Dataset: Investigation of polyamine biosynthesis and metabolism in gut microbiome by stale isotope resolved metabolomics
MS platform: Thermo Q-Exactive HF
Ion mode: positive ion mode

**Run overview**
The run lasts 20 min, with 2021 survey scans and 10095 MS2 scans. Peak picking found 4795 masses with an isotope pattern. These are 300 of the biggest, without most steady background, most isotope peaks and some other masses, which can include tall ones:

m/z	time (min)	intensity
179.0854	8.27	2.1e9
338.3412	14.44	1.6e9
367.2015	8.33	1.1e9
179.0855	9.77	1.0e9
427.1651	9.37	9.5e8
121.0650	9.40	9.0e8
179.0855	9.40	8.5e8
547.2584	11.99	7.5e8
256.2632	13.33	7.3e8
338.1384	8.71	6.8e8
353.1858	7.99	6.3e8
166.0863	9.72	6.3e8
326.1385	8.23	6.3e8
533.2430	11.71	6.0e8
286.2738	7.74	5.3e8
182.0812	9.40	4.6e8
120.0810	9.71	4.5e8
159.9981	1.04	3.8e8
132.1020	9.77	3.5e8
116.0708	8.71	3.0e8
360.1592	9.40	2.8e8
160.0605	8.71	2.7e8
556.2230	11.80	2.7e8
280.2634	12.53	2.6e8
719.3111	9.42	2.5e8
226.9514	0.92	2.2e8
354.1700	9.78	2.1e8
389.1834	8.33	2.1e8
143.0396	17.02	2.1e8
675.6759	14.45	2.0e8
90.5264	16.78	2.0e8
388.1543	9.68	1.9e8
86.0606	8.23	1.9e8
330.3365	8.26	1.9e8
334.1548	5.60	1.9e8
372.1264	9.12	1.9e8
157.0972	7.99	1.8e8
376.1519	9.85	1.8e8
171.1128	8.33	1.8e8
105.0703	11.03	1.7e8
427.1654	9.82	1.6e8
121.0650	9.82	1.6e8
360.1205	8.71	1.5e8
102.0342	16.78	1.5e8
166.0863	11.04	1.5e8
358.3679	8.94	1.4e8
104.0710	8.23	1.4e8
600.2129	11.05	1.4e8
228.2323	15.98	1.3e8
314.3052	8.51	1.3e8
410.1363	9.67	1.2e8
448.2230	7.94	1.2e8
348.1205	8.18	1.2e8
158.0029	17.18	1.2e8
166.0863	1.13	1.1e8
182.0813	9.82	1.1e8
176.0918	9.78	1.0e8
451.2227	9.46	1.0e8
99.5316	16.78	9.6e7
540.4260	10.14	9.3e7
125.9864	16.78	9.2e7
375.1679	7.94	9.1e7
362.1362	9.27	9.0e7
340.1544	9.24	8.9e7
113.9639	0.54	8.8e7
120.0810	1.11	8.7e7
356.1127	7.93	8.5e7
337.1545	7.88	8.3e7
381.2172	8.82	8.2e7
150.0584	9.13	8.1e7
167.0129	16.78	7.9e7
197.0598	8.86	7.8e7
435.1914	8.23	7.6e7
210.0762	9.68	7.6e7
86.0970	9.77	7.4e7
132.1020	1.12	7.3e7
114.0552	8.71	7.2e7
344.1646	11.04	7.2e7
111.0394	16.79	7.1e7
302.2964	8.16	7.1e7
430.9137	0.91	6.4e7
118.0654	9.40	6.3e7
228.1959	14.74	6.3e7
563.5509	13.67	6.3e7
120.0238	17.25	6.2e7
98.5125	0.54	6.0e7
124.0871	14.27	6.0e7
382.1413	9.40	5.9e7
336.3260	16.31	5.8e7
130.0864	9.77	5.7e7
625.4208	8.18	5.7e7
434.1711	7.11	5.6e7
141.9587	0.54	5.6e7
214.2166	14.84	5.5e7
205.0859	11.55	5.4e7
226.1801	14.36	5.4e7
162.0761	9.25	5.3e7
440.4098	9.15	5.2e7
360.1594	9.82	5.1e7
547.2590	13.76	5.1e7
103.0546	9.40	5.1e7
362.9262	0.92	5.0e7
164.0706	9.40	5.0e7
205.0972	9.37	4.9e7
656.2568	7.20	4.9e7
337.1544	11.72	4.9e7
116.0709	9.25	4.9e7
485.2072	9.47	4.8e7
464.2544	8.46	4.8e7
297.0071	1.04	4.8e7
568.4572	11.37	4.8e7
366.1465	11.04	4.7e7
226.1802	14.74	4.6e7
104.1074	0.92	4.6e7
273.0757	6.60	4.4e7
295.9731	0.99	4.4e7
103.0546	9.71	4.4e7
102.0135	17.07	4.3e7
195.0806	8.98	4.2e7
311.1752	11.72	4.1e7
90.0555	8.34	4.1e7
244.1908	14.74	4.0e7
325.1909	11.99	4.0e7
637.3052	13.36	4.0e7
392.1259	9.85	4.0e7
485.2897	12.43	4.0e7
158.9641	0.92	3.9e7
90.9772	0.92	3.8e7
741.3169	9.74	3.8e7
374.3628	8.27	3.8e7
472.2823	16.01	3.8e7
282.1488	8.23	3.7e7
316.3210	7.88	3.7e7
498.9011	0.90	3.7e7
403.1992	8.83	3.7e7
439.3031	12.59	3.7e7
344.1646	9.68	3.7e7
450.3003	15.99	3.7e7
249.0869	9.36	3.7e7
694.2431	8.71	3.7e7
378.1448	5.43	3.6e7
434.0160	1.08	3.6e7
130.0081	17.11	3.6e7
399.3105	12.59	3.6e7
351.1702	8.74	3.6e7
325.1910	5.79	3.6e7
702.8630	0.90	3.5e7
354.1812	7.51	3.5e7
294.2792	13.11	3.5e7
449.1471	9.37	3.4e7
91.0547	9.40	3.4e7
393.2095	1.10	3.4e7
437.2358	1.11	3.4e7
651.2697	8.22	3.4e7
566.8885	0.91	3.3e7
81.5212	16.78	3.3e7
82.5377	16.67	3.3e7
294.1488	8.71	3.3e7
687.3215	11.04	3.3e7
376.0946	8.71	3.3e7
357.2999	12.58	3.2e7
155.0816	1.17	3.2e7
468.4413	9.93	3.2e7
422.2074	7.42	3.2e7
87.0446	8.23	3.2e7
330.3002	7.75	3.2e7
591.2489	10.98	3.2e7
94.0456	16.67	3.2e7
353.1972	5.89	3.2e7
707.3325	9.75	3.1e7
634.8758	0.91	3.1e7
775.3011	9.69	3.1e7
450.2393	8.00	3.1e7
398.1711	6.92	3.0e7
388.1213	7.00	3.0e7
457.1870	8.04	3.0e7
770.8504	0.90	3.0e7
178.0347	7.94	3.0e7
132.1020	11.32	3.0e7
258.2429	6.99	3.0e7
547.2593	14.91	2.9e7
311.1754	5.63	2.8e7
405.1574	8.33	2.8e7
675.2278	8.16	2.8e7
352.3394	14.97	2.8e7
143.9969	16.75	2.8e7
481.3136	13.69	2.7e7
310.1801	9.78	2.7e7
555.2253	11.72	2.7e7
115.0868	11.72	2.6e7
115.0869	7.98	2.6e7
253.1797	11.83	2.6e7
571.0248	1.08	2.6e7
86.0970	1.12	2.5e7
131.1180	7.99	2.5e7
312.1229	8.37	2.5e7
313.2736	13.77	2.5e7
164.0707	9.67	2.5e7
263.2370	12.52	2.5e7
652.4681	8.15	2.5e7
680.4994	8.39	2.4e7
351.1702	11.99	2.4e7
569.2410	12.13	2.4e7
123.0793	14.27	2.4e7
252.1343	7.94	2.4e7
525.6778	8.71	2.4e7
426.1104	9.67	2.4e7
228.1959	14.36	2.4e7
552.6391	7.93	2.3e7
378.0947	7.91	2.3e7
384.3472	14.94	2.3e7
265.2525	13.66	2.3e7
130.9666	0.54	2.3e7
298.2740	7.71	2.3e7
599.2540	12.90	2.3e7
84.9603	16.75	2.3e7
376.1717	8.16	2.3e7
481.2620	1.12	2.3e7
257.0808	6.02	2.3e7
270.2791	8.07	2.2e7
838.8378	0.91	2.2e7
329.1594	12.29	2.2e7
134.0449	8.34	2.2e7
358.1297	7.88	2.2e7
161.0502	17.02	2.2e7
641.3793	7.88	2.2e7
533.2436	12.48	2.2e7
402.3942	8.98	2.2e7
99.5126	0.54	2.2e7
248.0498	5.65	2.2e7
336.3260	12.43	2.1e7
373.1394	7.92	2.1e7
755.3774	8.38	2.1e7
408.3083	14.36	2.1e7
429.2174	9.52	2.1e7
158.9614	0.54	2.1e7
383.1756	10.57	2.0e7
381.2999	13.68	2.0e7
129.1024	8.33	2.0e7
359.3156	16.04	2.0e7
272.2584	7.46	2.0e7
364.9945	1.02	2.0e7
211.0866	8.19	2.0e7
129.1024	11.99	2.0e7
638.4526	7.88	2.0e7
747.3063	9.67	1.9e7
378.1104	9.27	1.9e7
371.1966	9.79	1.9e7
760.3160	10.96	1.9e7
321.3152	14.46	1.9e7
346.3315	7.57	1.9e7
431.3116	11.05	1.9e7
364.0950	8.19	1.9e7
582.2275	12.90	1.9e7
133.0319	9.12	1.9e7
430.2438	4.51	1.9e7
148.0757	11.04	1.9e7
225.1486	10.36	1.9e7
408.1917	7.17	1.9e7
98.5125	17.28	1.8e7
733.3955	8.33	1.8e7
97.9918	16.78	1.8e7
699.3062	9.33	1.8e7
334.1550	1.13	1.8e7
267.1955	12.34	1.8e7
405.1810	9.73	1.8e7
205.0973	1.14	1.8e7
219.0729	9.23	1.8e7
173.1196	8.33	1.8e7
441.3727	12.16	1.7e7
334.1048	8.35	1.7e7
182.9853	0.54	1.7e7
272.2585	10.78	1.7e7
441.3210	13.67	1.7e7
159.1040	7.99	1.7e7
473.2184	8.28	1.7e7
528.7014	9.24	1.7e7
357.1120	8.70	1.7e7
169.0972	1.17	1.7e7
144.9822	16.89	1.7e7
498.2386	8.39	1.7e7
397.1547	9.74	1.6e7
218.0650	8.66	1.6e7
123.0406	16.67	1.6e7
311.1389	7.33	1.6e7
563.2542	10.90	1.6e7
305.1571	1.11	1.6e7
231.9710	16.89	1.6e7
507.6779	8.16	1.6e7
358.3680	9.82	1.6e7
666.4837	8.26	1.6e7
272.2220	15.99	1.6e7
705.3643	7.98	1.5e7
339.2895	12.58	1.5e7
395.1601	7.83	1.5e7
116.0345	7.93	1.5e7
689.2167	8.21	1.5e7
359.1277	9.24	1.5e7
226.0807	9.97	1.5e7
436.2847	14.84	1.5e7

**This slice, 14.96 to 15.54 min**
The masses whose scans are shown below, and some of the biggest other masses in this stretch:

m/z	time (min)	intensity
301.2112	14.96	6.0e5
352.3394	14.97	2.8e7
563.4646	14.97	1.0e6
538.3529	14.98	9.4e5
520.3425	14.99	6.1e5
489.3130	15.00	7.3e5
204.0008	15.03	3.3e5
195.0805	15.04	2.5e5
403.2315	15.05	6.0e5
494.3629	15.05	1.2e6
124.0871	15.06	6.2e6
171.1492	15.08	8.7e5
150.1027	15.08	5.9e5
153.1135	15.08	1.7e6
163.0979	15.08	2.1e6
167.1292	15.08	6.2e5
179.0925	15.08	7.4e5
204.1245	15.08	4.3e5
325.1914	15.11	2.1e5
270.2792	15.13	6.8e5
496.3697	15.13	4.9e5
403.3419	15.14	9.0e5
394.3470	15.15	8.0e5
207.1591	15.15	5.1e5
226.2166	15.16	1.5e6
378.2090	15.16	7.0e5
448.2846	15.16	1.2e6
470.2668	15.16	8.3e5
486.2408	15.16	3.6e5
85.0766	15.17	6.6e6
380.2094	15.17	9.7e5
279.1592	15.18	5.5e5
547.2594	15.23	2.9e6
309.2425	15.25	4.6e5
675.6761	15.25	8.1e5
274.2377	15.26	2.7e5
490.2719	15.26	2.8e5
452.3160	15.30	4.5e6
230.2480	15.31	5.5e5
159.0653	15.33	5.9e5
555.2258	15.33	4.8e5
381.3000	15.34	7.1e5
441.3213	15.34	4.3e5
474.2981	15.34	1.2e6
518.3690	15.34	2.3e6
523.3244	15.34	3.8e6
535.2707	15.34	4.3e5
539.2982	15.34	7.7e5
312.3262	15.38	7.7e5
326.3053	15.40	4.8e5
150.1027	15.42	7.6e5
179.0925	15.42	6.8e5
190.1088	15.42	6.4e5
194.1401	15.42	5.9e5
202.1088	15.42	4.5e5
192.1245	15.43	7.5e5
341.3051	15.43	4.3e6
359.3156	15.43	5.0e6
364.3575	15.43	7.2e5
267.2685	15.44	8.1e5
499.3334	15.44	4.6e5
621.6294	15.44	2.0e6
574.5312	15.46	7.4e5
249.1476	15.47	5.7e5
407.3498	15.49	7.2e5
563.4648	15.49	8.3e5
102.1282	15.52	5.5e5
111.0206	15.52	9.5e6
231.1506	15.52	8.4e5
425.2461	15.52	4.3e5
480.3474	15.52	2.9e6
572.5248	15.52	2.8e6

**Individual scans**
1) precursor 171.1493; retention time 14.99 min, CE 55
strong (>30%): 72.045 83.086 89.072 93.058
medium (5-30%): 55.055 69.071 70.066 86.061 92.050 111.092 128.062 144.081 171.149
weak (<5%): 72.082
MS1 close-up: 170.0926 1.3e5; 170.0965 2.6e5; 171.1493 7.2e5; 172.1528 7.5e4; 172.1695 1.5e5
Likely formula C9H18N2O ([M+H]+, ion C9H19N2O+). Confidence 0.87.
Annotated peaks: 55.055 = C4H7+ | 69.071 = C5H9+ | 70.066 = C4H8N+ | 72.045 = C3H6NO+ loss of C6H13N | 72.082 = C4H10N+ loss of C5H9NO | 83.086 = C6H11+ loss of C3H8N2O | 86.061 = C4H8NO+ loss of C5H11N | 89.072 = C3H9N2O+ loss of C6H10 | 92.050 = C6H6N+ | 93.058 = C6H7N+• | 111.092 = C6H11N2+ loss of C3H8O | 171.149 = C9H19N2O+ precursor
Structure candidates for C9H18N2O [M+H]+, most likely first: 3-Cyclohexyl-1,1-dimethylurea, CN(C)C(=O)NC1CCCCC1 0.17 | something else 0.83

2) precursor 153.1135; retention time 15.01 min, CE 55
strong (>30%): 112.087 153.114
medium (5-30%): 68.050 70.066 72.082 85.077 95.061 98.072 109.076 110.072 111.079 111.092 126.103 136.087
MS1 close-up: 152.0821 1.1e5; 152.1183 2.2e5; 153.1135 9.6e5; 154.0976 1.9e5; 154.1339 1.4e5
Composition C7H13N4+; not identified further. Confidence 0.99.
Annotated peaks: 68.050 = C4H6N+ loss of C3H7N3 | 70.066 = C4H8N+ loss of C3H5N3 | 72.082 = C4H10N+ loss of C3H3N3 | 85.077 = C4H9N2+ loss of C3H4N2 | 95.061 = C5H7N2+ loss of C2H6N2 | 98.072 = C4H8N3+ loss of C3H5N | 109.076 = C6H9N2+ loss of CH4N2 | 110.072 = C5H8N3+ loss of C2H5N | 111.092 = C6H11N2+ loss of CH2N2 | 112.087 = C5H10N3+ loss of C2H3N | 126.103 = C6H12N3+ loss of HCN | 136.087 = C7H10N3+ loss of NH3 | 153.114 = C7H13N4+ precursor

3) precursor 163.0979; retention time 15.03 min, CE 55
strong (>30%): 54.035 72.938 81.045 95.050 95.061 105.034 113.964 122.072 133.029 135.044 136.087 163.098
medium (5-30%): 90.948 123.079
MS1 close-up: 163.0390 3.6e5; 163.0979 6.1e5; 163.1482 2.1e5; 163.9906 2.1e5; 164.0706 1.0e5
Composition C8H11N4+; not identified further. Confidence 0.99.
Annotated peaks: 54.035 = C3H4N+ | 81.045 = C4H5N2+ loss of C4H6N2 | 95.061 = C5H7N2+ loss of C3H4N2 | 122.072 = C6H8N3+ loss of C2H3N | 123.079 = C6H9N3+• | 136.087 = C7H10N3+ loss of HCN | 163.098 = C8H11N4+ precursor

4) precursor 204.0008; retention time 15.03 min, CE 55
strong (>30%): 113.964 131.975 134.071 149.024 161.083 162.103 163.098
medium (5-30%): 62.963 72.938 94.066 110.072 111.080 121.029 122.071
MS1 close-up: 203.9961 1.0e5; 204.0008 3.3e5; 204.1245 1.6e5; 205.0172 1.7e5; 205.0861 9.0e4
No formula scored well. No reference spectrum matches.

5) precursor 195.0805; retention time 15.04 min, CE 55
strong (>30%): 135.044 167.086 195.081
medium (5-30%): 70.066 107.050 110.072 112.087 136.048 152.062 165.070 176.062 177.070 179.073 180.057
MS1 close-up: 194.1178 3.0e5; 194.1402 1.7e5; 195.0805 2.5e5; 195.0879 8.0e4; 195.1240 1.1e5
Composition C14H11O+; not identified further. Confidence 1.00.
Annotated peaks: 107.050 = C7H7O+ loss of C7H4 | 152.062 = C12H8+• | 165.070 = C13H9+ loss of CH2O | 167.086 = C13H11+ loss of CO | 177.070 = C14H9+ loss of H2O | 180.057 = C13H8O+• | 195.081 = C14H11O+ precursor

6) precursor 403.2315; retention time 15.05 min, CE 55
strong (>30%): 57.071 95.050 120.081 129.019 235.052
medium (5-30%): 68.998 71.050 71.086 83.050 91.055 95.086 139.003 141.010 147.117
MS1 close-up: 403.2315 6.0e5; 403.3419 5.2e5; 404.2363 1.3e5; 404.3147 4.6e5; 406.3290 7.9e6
Low-mass fragments fit 147.117 C11H15+, 129.019 C5H5O4+, 120.081 C8H10N+, 95.086 C7H11+, 95.050 C6H7O+, 91.055 C7H7+, 83.050 C5H7O+, 71.086 C5H11+, 71.050 C4H7O+. Possible markers: 120.081 (phenylalanine immonium). No formula scored well. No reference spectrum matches.

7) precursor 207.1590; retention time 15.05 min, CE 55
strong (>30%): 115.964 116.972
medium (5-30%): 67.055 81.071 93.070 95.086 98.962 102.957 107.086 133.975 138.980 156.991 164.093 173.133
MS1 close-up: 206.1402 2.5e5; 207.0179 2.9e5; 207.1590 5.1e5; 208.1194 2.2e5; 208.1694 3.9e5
Best ion formula, uncertain: C10H23O4+. The call may need more than this one scan. Much of the strong signal is not assigned to this ion.

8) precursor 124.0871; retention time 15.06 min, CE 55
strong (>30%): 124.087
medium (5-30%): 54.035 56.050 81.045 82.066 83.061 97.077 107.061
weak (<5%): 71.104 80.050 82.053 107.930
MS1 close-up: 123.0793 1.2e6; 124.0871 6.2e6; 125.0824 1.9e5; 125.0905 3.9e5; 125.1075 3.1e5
Composition C6H10N3+; not identified further. Confidence 1.00.
Annotated peaks: 54.035 = C3H4N+ loss of C3H6N2 | 56.050 = C3H6N+ loss of C3H4N2 | 80.050 = C5H6N+ loss of CH4N2 | 81.045 = C4H5N2+ loss of C2H5N | 82.066 = C5H8N+ loss of CH2N2 | 83.061 = C4H7N2+ loss of C2H3N | 97.077 = C5H9N2+ loss of HCN | 107.061 = C6H7N2+ loss of NH3 | 124.087 = C6H10N3+ precursor

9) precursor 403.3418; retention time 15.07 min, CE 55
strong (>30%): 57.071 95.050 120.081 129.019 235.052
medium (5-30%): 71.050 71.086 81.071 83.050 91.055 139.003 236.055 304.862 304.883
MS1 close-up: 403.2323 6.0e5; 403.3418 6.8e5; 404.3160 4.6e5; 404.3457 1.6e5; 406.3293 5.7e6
Low-mass fragments fit 129.019 C5H5O4+, 120.081 C8H10N+, 95.050 C6H7O+, 91.055 C7H7+, 83.050 C5H7O+, 81.071 C6H9+, 71.086 C5H11+. Possible markers: 120.081 (phenylalanine immonium). No formula scored well. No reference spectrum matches.

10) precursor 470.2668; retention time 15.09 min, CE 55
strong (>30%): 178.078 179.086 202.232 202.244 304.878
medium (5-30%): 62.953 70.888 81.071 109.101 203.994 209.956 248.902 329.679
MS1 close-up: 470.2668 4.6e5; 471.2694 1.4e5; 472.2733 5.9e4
Best ion formula, uncertain: C29H37NNaO3+. This ion alone may not settle the call. Much of the strong signal is not assigned to this ion.

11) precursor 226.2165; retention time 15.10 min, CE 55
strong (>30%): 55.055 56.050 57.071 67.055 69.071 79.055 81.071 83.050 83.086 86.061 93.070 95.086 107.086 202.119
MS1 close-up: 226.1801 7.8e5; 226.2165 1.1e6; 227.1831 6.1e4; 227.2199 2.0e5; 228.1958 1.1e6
Likely formula C14H27NO ([M+H]+, ion C14H28NO+). Confidence 0.75.
Annotated peaks: 55.055 = C4H7+ | 56.050 = C3H6N+ | 57.071 = C4H9+ | 67.055 = C5H7+ | 69.071 = C5H9+ | 79.055 = C6H7+ | 81.071 = C6H9+ | 83.050 = C5H7O+ | 83.086 = C6H11+ | 86.061 = C4H8NO+ | 93.070 = C7H9+ | 95.086 = C7H11+ | 107.086 = C8H11+

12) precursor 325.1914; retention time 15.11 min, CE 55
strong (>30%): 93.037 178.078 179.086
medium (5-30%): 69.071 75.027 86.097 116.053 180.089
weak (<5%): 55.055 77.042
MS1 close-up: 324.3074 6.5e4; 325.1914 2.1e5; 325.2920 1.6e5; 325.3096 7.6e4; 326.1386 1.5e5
Best ion formula, uncertain: C20H25N2O2+. The call may need more than this one scan. Confidence 0.84. The spectrum may be mixed.
Annotated peaks: 55.055 = C4H7+ | 69.071 = C5H9+ | 86.097 = C5H12N+ | 178.078 = C14H10+• | 179.086 = C14H11+

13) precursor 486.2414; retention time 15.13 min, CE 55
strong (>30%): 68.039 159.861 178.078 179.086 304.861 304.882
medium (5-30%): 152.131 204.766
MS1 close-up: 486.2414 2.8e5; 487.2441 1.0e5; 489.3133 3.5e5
Elutes with scan 10, and together they fit one molecule, C29H37NO3, as [M+Na]+ there and [M+K]+ here. That would make the ion C29H37KNO3+.

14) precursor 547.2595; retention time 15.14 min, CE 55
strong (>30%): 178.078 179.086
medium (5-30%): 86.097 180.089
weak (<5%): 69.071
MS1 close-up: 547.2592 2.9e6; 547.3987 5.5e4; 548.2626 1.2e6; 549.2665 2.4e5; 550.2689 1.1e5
Best ion formula, uncertain: C35H35N2O4+. Confidence 0.87.
Annotated peaks: 69.071 = C5H9+ | 86.097 = C5H12N+ | 178.078 = C14H10+• | 179.086 = C14H11+

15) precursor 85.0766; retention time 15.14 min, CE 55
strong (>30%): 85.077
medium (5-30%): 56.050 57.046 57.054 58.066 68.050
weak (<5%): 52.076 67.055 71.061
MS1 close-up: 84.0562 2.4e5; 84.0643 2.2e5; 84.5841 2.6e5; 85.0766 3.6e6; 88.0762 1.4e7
Likely formula C4H8N2 ([M+H]+, ion C4H9N2+). Confidence 0.84.
Annotated peaks: 56.050 = C3H6N+ loss of CH3N | 57.046 = C2H5N2+ loss of C2H4 | 58.066 = C3H8N+ loss of HCN | 68.050 = C4H6N+ loss of NH3 | 71.061 = C3H7N2+ loss of CH2 | 85.077 = C4H9N2+ precursor

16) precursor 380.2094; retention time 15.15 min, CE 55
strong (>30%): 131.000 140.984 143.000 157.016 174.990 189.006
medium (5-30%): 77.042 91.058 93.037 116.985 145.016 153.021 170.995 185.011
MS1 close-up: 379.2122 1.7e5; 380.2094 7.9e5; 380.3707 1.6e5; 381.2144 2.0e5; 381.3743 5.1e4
No formula scored well. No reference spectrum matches.

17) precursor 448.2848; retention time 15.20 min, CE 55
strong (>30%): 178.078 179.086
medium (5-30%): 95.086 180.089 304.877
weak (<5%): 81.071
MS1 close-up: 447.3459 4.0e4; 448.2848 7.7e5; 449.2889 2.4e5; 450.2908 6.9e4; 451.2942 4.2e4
Appears at about the same time as scan 10, and together they fit one molecule, C29H37NO3, as [M+Na]+ there and [M+H]+ here. So this ion is probably C29H38NO3+.
Annotated peaks: 81.071 = C6H9+ | 95.086 = C7H11+ | 178.078 = C14H10+• | 179.086 = C14H11+

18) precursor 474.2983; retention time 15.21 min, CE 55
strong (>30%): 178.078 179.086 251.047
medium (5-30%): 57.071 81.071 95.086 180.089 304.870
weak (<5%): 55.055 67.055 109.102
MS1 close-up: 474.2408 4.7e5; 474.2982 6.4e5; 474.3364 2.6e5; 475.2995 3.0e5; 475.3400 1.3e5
Likely formula C29H41NO3 ([M+Na]+, ion C29H41NNaO3+). Confidence 0.88. Likely class: Fluorenes. This ion alone may not settle the call. The spectrum may be mixed.
Annotated peaks: 55.055 = C4H7+ | 57.071 = C4H9+ | 67.055 = C5H7+ | 81.071 = C6H9+ | 95.086 = C7H11+ | 109.102 = C8H13+ | 178.078 = C14H10+• | 179.086 = C14H11+

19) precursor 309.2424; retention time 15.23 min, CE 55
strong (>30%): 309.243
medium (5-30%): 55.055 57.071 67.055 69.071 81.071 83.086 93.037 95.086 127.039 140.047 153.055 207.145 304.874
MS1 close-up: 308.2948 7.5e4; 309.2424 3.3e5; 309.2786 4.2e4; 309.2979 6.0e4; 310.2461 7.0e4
Likely formula C19H32O3 ([M+H]+, ion C19H33O3+). Confidence 0.99.
Annotated peaks: 55.055 = C4H7+ | 57.071 = C4H9+ | 67.055 = C5H7+ | 69.071 = C5H9+ | 81.071 = C6H9+ | 83.086 = C6H11+ | 95.086 = C7H11+ | 127.039 = C6H7O3+ | 140.047 = C7H8O3+• | 153.055 = C8H9O3+ | 309.243 = C19H33O3+ precursor
Structure candidates for C19H32O3 [M+H]+, most likely first: CCCCCCCCCCCCCc1cc(OC)cc(=O)o1 (in silico) 0.13 | CCCCCCCCCCCCCc1oc(=O)cc(O)c1C (in silico) 0.06 | Chaetomellic Acid A Anhydride, CCCCCCCCCCCCCCC1=C(C)C(=O)OC1=O 0.03 | something else 0.78

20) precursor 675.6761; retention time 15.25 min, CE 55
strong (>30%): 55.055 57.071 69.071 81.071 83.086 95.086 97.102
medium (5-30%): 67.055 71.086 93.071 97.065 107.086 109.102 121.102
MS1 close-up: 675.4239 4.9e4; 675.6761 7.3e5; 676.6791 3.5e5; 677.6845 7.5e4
Composition C44H87N2O2+; not identified further. Confidence 1.00.
Annotated peaks: 55.055 = C4H7+ | 57.071 = C4H9+ | 67.055 = C5H7+ | 69.071 = C5H9+ | 71.086 = C5H11+ | 81.071 = C6H9+ | 83.086 = C6H11+ | 93.071 = C7H9+ | 95.086 = C7H11+ | 97.065 = C6H9O+ | 97.102 = C7H13+ | 107.086 = C8H11+ | 109.102 = C8H13+ | 121.102 = C9H13+

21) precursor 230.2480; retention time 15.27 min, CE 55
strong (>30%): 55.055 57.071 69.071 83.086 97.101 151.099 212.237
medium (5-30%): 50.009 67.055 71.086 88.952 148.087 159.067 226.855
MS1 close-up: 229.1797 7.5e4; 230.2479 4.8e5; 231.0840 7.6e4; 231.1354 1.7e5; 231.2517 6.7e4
Likely formula C14H31NO ([M+H]+, ion C14H32NO+). Confidence 0.96.
Annotated peaks: 55.055 = C4H7+ | 57.071 = C4H9+ | 67.055 = C5H7+ | 69.071 = C5H9+ | 71.086 = C5H11+ | 83.086 = C6H11+ | 97.101 = C7H13+ | 212.237 = C14H30N+ loss of H2O

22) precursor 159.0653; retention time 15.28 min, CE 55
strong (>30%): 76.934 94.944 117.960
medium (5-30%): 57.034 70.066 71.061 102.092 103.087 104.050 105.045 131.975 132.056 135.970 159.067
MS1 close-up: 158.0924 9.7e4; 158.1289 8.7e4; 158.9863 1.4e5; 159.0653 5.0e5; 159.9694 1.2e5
Reads as inorganic or metal-containing ion. This scan alone may not settle the call. Confidence 0.78.

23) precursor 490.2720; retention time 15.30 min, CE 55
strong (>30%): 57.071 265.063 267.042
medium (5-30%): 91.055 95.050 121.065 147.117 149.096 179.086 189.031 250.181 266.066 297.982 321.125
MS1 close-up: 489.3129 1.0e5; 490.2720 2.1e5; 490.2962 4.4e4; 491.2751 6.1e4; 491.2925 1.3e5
Comes out with scan 18, and together they fit one molecule, C29H41NO3, as [M+Na]+ there and [M+K]+ here. The ion is then C29H41KNO3+.

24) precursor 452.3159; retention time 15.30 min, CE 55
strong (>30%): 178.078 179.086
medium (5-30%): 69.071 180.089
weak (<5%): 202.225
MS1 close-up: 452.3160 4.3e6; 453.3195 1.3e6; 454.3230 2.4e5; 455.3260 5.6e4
Elutes with scan 18, and together they fit one molecule, C29H41NO3, as [M+Na]+ there and [M+H]+ here. So this ion is probably C29H42NO3+.
Annotated peaks: 69.071 = C5H9+ | 178.078 = C14H10+• | 179.086 = C14H11+

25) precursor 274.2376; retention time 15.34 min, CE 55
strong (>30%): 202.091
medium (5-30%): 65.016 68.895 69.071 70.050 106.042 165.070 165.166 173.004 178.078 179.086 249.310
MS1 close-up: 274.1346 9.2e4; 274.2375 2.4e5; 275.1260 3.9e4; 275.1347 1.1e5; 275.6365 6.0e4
Best ion formula, uncertain: C15H32NO3+. This ion alone may not settle the call. Much of the strong signal is not assigned to this ion.

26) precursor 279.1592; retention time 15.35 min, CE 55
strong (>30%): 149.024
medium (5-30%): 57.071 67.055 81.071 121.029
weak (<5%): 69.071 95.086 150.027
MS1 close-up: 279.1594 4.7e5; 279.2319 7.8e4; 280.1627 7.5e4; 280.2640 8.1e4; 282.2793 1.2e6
Likely formula C16H22O4 ([M+H]+, ion C16H23O4+). Confidence 0.99. Likely class: Benzene and substituted derivatives.
Annotated peaks: 57.071 = C4H9+ | 67.055 = C5H7+ | 69.071 = C5H9+ | 81.071 = C6H9+ | 95.086 = C7H11+ | 121.029 = C7H5O2+ | 149.024 = C8H5O3+

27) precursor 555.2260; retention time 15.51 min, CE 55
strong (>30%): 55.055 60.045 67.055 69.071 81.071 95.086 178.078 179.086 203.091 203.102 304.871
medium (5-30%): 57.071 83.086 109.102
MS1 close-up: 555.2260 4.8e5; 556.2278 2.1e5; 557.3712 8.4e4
Likely formula C34H32N2O4 ([M+Na]+, ion C34H32N2NaO4+). This ion alone may not settle the call. Confidence 0.87.
Annotated peaks: 55.055 = C4H7+ | 57.071 = C4H9+ | 60.045 = C2H6NO+ | 67.055 = C5H7+ | 69.071 = C5H9+ | 81.071 = C6H9+ | 83.086 = C6H11+ | 95.086 = C7H11+ | 109.102 = C8H13+ | 178.078 = C14H10+• | 179.086 = C14H11+ | 203.102 = C6H16N2NaO4+

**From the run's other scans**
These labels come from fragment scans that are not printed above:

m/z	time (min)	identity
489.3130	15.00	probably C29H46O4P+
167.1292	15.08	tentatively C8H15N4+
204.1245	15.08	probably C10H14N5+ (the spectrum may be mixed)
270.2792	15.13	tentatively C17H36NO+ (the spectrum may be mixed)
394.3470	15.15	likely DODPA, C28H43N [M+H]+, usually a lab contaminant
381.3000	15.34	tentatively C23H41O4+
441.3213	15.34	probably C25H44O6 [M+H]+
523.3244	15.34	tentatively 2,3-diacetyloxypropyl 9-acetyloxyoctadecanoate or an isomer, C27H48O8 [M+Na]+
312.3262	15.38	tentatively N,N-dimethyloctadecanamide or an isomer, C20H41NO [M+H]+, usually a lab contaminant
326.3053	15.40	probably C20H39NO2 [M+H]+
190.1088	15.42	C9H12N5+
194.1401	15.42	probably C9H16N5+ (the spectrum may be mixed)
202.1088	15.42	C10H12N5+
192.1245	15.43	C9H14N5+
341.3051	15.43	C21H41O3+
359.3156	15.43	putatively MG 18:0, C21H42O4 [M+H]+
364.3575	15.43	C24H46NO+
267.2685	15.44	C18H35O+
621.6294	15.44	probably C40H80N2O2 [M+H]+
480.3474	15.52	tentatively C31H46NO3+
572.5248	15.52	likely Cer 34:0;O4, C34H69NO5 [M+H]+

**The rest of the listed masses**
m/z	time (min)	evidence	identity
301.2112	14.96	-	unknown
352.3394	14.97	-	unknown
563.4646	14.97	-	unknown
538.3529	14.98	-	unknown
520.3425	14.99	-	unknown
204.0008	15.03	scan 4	unknown
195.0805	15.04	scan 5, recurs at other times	C14H11O+ (perhaps background, or a peak's tail)
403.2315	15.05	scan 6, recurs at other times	unknown (perhaps background, or a peak's tail)
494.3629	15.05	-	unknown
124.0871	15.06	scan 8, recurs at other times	C6H10N3+ (perhaps background, or a peak's tail)
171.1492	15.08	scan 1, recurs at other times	probably C9H18N2O [M+H]+ (perhaps background, or a peak's tail)
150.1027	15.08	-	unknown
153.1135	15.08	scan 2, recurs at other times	C7H13N4+ (perhaps background, or a peak's tail)
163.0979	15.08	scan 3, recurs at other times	C8H11N4+ (perhaps background, or a peak's tail)
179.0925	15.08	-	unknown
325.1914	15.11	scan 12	tentatively C20H25N2O2+ (the spectrum may be mixed)
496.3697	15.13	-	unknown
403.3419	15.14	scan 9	unknown
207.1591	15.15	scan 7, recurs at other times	tentatively C10H23O4+ (the spectrum may be mixed) (perhaps background, or a peak's tail)
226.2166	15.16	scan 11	probably C14H27NO [M+H]+
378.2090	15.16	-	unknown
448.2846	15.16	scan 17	tentatively C29H38NO3+, which with 470.2668 and 486.2408 fits [M+H]+ of C29H37NO3
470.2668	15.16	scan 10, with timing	probably [M+Na]+ of the molecule that gives 448.2846 (tentatively C29H37NO3)
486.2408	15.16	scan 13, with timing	probably [M+K]+ of the molecule that gives 448.2846 (tentatively C29H37NO3)
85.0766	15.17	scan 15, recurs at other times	probably C4H8N2 [M+H]+ (perhaps background, or a peak's tail)
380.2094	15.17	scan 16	unknown
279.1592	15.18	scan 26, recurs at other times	probably C16H22O4 [M+H]+ (perhaps background, or a peak's tail)
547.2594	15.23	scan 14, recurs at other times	tentatively C35H35N2O4+ (perhaps background, or a peak's tail)
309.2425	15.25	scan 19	probably C19H32O3 [M+H]+
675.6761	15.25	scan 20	C44H87N2O2+
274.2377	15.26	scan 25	tentatively C15H32NO3+ (the spectrum may be mixed)
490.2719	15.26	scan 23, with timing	probably [M+K]+ of the molecule that gives 474.2981 (C29H41NO3)
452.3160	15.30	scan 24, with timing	probably [M+H]+ of the molecule that gives 474.2981 (C29H41NO3)
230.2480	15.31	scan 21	probably C14H31NO [M+H]+
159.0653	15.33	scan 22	probably an inorganic or metal-containing ion
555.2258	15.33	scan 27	probably C34H32N2O4 [M+Na]+
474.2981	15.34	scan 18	probably C29H41NO3 [M+Na]+ (the spectrum may be mixed)
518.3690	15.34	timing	probably [M+NH4]+ of the molecule that gives 523.3244 (C27H48O8)
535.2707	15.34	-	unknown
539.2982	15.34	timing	probably [M+K]+ of the molecule that gives 523.3244 (C27H48O8)
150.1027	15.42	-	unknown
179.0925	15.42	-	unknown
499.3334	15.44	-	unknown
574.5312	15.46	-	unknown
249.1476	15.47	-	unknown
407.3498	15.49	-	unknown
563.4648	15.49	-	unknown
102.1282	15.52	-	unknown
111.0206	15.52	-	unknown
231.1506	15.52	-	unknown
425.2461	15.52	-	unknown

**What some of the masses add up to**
- At 15.16 min, 3 masses probably come from one molecule, C29H37NO3: 448.2846 [M+H]+, 470.2668 [M+Na]+ and 486.2408 [M+K]+.
- At 15.34 min, 3 masses probably come from one molecule, tentatively 2,3-diacetyloxypropyl 9-acetyloxyoctadecanoate or an isomer (C27H48O8): 523.3244 [M+Na]+, 518.3690 [M+NH4]+ and 539.2982 [M+K]+.
- At 15.34 min, 3 masses probably come from one molecule, C29H41NO3: 474.2981 [M+Na]+, 452.3160 [M+H]+ and 490.2719 [M+K]+.